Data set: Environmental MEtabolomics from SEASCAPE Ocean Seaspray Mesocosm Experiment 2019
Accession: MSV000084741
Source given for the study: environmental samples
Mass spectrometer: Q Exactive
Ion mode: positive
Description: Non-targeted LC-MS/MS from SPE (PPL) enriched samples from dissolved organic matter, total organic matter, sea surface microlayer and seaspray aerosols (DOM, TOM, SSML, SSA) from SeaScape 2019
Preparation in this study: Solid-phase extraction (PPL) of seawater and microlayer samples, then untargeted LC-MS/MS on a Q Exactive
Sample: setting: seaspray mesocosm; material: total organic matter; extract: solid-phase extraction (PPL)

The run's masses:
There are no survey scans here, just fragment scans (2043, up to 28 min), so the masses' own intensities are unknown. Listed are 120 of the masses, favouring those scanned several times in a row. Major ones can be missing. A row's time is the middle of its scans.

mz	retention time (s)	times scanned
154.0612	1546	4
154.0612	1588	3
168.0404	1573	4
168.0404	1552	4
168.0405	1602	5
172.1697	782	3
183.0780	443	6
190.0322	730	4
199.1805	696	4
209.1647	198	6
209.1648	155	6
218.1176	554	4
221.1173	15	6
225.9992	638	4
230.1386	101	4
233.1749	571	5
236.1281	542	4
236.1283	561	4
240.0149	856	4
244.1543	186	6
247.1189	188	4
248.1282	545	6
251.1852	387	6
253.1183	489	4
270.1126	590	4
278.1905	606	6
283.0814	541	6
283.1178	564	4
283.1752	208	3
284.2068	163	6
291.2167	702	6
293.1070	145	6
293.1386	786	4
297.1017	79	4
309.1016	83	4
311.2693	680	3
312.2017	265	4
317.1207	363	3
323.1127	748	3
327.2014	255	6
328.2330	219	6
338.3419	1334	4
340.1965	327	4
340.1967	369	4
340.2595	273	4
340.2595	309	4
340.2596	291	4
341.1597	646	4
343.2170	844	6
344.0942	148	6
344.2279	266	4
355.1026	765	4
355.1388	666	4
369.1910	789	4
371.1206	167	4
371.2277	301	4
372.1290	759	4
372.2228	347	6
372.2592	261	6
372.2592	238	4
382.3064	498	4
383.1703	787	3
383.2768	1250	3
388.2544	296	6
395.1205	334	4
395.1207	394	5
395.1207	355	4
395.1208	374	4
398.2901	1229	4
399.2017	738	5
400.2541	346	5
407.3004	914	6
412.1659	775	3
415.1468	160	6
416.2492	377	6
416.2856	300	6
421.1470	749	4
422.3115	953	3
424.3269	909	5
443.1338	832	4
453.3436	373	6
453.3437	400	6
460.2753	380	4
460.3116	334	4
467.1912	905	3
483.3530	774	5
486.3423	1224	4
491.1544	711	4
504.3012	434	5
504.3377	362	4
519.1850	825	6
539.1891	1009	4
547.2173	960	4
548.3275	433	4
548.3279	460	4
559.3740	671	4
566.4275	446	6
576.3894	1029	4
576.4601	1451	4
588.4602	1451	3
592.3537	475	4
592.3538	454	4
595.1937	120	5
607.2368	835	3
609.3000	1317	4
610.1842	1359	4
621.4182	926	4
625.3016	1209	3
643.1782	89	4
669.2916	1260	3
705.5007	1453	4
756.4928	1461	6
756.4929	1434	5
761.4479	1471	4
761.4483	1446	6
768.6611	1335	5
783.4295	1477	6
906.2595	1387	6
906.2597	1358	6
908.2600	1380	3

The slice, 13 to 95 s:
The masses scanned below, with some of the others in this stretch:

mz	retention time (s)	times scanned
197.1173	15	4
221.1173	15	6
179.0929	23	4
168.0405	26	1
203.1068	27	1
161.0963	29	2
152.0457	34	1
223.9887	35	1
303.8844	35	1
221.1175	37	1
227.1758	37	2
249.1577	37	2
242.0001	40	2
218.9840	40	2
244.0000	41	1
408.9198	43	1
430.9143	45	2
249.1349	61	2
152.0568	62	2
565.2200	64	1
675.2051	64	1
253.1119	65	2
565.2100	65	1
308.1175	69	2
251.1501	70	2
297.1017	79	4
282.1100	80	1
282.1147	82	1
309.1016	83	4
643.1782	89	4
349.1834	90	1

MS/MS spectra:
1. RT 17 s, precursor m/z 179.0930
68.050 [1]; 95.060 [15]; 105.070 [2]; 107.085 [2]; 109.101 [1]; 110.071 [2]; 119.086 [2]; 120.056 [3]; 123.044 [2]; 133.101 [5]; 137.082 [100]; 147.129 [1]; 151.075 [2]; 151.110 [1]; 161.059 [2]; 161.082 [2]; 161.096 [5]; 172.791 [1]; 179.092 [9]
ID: C8H11N4O+; most likely C8H10N4O as [M+H]+. No structure assigned.
Peaks:
  179.092 = C8H11N4O+ (precursor)
  137.082 = C6H9N4+ loss of C2H2O
  95.060 = C5H7N2+ loss of C3H4N2O

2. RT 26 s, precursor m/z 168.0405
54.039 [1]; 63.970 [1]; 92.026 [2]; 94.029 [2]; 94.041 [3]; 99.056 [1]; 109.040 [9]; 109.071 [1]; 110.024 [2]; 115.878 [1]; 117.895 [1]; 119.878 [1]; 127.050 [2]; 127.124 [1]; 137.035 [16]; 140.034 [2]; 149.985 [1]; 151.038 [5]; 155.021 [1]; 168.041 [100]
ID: Small ions: 140.034 C6H6NO3+, 110.024 C5H4NO2+, 109.040 C5H5N2O+, 94.029 C5H4NO+.

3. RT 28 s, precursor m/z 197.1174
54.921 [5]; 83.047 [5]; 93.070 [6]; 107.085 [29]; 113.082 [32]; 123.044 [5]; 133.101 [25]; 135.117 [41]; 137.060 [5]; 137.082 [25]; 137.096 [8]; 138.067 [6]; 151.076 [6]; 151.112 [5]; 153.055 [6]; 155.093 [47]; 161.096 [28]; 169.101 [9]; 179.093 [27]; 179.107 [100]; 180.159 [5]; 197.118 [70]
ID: [M+H]+ of C11H16O3; probably Loliolide, CC1(C)CC(O)CC2(C)OC(=O)C=C12 or a near isomer.
Peaks:
  197.118 = C11H17O3+ (precursor)
  179.107 = C11H15O2+ loss of H2O
  161.096 = C11H13O+ loss of 2 H2O
  153.055 = C8H9O3+ loss of C3H8
  151.112 = C10H15O+ loss of CH2O2
  151.076 = C9H11O2+ loss of C2H6O
  137.096 = C9H13O+ loss of C2H4O2
  137.060 = C8H9O2+ loss of C3H8O
  135.117 = C10H15+ loss of CH2O3
  133.101 = C10H13+ loss of CH2O2 + H2O
  123.044 = C7H7O2+ loss of C4H10O
  107.085 = C8H11+ loss of C3H6O3
  93.070 = C7H9+ loss of C4H8O3
Structure candidates for C11H16O3 [M+H]+, most likely first:
  Loliolide, CC1(C)CC(O)CC2(C)OC(=O)C=C12: 0.44
  other: 0.56

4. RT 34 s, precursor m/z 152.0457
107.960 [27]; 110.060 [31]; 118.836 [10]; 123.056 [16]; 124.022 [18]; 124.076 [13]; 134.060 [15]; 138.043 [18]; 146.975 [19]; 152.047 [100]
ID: Ion formula C6H6N3O2+; adduct and structure open. A better scan would help confirm this.

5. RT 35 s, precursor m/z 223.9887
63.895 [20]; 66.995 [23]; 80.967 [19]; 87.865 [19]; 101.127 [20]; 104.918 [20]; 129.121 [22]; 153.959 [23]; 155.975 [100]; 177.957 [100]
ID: Reads as inorganic or metal-containing ion.

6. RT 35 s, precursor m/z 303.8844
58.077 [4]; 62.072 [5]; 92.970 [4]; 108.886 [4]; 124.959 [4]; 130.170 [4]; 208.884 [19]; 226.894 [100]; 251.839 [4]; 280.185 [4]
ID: Reads as inorganic or metal-containing ion.

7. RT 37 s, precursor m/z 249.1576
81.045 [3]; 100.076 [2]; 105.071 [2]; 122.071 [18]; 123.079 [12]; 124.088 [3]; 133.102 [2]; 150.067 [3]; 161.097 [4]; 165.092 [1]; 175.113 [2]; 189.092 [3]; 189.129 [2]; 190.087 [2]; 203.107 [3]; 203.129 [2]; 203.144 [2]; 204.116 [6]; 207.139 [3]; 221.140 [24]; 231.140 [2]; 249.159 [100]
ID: Small ions: 100.076 C5H10NO+, 81.045 C4H5N2+.

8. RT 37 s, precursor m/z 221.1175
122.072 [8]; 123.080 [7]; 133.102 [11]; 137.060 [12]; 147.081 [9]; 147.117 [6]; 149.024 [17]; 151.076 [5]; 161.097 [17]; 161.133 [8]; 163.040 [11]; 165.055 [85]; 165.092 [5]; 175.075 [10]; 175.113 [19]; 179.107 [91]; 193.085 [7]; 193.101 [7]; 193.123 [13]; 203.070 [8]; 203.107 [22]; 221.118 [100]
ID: C13H17O3+; most likely C13H16O3 as [M+H]+. No structure assigned.
Peaks:
  221.118 = C13H17O3+ (precursor)
  203.107 = C13H15O2+ loss of H2O
  193.123 = C12H17O2+ loss of CO
  193.085 = C11H13O3+ loss of C2H4
  179.107 = C11H15O2+ loss of C2H2O
  175.113 = C12H15O+ loss of CH2O2
  175.075 = C11H11O2+ loss of C2H6O
  165.092 = C10H13O2+ loss of C3H4O
  165.055 = C9H9O3+ loss of C4H8
  163.040 = C9H7O3+ loss of C4H10
  161.097 = C11H13O+ loss of C2H4O2
  149.024 = C8H5O3+ loss of C5H12
  147.117 = C11H15+ loss of C2H2O3
  147.081 = C10H11O+ loss of C3H6O2
  137.060 = C8H9O2+ loss of C5H8O
  133.102 = C10H13+ loss of C3H4O3
  123.080 = C8H11O+ loss of C5H6O2

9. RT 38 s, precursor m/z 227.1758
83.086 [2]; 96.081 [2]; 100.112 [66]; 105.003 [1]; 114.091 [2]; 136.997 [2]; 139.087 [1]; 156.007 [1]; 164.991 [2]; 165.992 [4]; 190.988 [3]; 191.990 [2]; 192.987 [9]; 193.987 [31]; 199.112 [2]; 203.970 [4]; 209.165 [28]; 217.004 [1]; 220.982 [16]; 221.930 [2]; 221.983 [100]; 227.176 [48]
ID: Ion formula C12H23N2O2+; adduct and structure open. A better scan would help confirm this.

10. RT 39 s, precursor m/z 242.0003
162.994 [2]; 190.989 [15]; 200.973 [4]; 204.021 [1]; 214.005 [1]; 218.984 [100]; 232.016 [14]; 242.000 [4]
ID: Reads as inorganic or metal-containing ion.

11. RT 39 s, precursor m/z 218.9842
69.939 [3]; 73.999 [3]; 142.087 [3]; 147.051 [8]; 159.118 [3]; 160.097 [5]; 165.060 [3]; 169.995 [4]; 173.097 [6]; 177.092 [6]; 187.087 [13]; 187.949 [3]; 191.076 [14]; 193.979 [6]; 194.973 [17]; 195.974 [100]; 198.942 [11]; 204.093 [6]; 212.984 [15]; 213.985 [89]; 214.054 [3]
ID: Reads as inorganic or metal-containing ion.

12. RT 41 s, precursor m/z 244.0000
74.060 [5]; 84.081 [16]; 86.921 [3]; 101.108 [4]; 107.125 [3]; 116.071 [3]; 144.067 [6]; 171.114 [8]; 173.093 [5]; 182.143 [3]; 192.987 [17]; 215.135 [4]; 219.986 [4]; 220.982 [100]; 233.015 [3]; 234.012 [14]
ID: Reads as inorganic or metal-containing ion.

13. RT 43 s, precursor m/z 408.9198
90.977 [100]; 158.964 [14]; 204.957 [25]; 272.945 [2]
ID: Reads as inorganic or metal-containing ion.

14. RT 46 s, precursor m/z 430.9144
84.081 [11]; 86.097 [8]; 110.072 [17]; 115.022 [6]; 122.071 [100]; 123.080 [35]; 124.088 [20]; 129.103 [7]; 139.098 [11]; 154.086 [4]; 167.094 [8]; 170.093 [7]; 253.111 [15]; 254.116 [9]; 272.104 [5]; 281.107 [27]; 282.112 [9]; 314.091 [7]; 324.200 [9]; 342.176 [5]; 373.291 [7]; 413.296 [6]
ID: Reads as salt cluster ion. A better scan would help confirm this.

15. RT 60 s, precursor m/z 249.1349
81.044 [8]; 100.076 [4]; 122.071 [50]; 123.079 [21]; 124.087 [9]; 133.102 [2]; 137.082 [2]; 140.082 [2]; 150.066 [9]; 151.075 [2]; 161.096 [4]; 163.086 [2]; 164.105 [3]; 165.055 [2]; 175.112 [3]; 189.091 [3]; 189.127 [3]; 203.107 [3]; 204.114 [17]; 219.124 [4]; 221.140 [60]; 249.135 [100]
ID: C12H17N4O2+; most likely C12H16N4O2 as [M+H]+. No structure assigned. Class: Diazines.
Peaks:
  249.135 = C12H17N4O2+ (precursor)
  219.124 = C11H15N4O+ loss of CH2O
  204.114 = C11H14N3O+ loss of CH3NO
  150.066 = C7H8N3O+ loss of C5H9NO
  124.087 = C6H10N3+ loss of C6H7NO2
  123.079 = C6H9N3+•
  122.071 = C6H8N3+ loss of C6H9NO2
  100.076 = C5H10NO+ loss of C7H7N3O
  81.044 = C4H5N2+ loss of C8H12N2O2
Structure candidates for C12H16N4O2 [M+H]+, most likely first:
  CC(=CC=CO)N(C=O)Cc1cnc(C)nc1N (in silico): 0.13
  other: 0.87

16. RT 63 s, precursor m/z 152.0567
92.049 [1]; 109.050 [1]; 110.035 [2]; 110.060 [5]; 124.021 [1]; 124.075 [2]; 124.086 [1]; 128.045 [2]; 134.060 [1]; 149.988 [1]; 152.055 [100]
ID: Ion formula C5H6N5O+; adduct and structure open.

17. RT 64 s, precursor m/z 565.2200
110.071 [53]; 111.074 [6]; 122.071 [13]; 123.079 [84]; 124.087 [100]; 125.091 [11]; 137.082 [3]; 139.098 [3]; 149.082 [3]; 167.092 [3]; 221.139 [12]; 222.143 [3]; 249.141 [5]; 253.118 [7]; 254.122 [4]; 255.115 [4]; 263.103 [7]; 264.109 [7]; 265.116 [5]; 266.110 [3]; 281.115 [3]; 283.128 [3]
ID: Small ions: 124.087 C6H10N3+, 122.071 C6H8N3+, 110.071 C5H8N3+. Commonly read as 110.071 (histidine immonium), though other structures fit.

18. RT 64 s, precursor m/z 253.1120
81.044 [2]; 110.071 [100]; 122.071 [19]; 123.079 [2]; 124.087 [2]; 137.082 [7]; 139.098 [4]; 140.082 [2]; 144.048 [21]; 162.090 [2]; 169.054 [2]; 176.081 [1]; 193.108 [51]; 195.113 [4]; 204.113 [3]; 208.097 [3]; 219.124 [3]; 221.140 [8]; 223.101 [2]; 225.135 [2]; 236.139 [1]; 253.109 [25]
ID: Tentative formulas, best first: C11H17N4OS+, score 0.53. The first would be C11H16N4OS as [M+H]+. Assuming C11H17N4OS+: fragments: 193.108 C9H13N4O+, 144.048 C6H10NOS+, 137.082 C6H9N4+, 122.071 C6H8N3+, 110.071 C5H8N3+.

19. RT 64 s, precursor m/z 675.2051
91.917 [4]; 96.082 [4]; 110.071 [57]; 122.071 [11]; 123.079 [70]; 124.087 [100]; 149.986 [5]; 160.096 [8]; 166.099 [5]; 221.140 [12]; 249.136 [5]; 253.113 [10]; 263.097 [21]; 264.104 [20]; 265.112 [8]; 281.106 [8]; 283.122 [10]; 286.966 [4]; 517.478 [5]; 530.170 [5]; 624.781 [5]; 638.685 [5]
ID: Small ions: 124.087 C6H10N3+, 122.071 C6H8N3+, 110.071 C5H8N3+. Commonly read as 110.071 (histidine immonium), though other structures fit.

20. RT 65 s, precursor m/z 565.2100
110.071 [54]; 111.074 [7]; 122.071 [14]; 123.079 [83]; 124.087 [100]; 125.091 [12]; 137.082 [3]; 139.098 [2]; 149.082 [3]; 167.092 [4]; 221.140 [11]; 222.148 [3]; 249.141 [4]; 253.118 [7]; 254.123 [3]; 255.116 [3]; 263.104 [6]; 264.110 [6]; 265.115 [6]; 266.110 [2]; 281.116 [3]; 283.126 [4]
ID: Small ions: 124.087 C6H10N3+, 122.071 C6H8N3+, 110.071 C5H8N3+. Commonly read as 110.071 (histidine immonium), though other structures fit.

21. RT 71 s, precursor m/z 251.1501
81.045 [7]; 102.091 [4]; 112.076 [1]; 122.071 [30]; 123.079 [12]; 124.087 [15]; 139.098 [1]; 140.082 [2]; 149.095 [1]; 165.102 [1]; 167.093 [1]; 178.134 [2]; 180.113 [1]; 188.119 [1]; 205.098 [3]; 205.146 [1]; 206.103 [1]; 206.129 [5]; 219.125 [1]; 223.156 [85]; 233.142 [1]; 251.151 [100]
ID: C12H19N4O2+; most likely C12H18N4O2 as [M+H]+. No structure assigned. Class: Diazines.
Peaks:
  251.151 = C12H19N4O2+ (precursor)
  223.156 = C11H19N4O+ loss of CO
  206.129 = C11H16N3O+ loss of CH3NO
  124.087 = C6H10N3+ loss of C6H9NO2
  123.079 = C6H9N3+•
  122.071 = C6H8N3+ loss of C6H11NO2
  102.091 = C5H12NO+ loss of C7H7N3O
  81.045 = C4H5N2+ loss of C8H14N2O2
Structure candidates for C12H18N4O2 [M+H]+, most likely first:
  CC(=CCCO)N(C=O)Cc1cnc(C)nc1N: 0.30
  CCC(=O)C(C)N(C=O)Cc1cnc(C)nc1N (in silico): 0.06
  other: 0.64

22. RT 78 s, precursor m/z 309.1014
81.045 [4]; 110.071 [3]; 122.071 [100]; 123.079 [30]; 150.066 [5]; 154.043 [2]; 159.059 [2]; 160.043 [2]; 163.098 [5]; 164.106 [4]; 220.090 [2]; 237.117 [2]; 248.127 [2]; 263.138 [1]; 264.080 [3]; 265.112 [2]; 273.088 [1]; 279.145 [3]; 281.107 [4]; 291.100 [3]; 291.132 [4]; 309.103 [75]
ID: Tentative formulas, best first: C13H17N4O3S+, score 0.70. The first would be C13H16N4O3S as [M+H]+. Assuming C13H17N4O3S+: peaks explained: 163.098 C8H11N4+, 150.066 C7H8N3O+, 122.071 C6H8N3+.

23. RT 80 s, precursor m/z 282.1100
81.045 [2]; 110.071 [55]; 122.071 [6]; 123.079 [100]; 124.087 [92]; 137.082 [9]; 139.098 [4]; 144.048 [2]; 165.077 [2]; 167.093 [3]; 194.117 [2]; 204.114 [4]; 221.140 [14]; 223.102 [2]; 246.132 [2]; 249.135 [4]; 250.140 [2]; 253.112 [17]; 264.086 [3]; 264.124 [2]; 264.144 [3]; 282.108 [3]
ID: Small ions: 137.082 C6H9N4+, 124.087 C6H10N3+, 122.071 C6H8N3+, 110.071 C5H8N3+. Commonly read as 110.071 (histidine immonium), though other structures fit.

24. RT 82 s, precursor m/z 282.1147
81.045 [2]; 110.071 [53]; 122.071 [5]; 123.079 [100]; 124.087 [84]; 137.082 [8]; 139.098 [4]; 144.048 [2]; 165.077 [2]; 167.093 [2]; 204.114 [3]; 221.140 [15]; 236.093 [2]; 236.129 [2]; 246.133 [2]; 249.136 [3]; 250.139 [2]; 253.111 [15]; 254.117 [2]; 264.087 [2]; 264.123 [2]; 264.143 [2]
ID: Small ions: 137.082 C6H9N4+.

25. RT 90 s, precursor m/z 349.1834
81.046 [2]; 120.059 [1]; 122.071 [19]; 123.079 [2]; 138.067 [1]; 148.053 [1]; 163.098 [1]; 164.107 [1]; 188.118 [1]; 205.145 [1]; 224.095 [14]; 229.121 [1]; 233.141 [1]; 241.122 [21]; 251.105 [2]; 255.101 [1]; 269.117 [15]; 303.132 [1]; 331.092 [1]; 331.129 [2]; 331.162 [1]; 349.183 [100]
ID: Ion formula C14H30NaO8+; adduct and structure open. This ion alone may not settle the call.

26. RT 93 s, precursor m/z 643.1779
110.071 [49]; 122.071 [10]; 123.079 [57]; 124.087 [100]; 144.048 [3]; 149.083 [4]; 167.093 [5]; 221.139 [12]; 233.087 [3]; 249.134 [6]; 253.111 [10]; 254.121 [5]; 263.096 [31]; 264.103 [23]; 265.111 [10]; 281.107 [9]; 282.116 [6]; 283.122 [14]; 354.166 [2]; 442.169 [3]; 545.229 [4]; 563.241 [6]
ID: Small ions: 167.093 C7H11N4O+, 124.087 C6H10N3+, 122.071 C6H8N3+, 110.071 C5H8N3+. Commonly read as 110.071 (histidine immonium), though other structures fit.

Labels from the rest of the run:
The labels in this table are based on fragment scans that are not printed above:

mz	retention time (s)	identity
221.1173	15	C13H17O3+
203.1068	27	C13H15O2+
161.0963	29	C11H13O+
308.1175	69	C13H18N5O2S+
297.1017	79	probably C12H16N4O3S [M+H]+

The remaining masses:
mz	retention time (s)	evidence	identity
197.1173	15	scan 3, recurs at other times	likely Loliolide or an isomer, C11H16O3 [M+H]+ (perhaps background, or a peak's tail)
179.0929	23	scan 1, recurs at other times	probably C8H10N4O [M+H]+ (perhaps background, or a peak's tail)
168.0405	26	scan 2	not assigned
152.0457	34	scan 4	probably C6H6N3O2+
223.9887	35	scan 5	probably an inorganic or metal-containing ion
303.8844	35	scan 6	probably an inorganic or metal-containing ion
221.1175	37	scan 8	probably C13H16O3 [M+H]+
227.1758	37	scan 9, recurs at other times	probably C12H23N2O2+ (perhaps background, or a peak's tail)
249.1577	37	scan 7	not assigned
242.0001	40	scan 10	probably an inorganic or metal-containing ion
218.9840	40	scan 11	probably an inorganic or metal-containing ion
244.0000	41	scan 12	probably an inorganic or metal-containing ion
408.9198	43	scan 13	probably an inorganic or metal-containing ion
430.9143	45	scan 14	probably a salt cluster ion
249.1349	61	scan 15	probably C12H16N4O2 [M+H]+
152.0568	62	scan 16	probably C5H6N5O+
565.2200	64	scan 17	not assigned
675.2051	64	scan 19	not assigned
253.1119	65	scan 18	not assigned
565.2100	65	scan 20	not assigned
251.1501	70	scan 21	probably C12H18N4O2 [M+H]+
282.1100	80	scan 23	not assigned
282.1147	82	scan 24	not assigned
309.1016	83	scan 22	not assigned
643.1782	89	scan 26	not assigned
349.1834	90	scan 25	probably C14H30NaO8+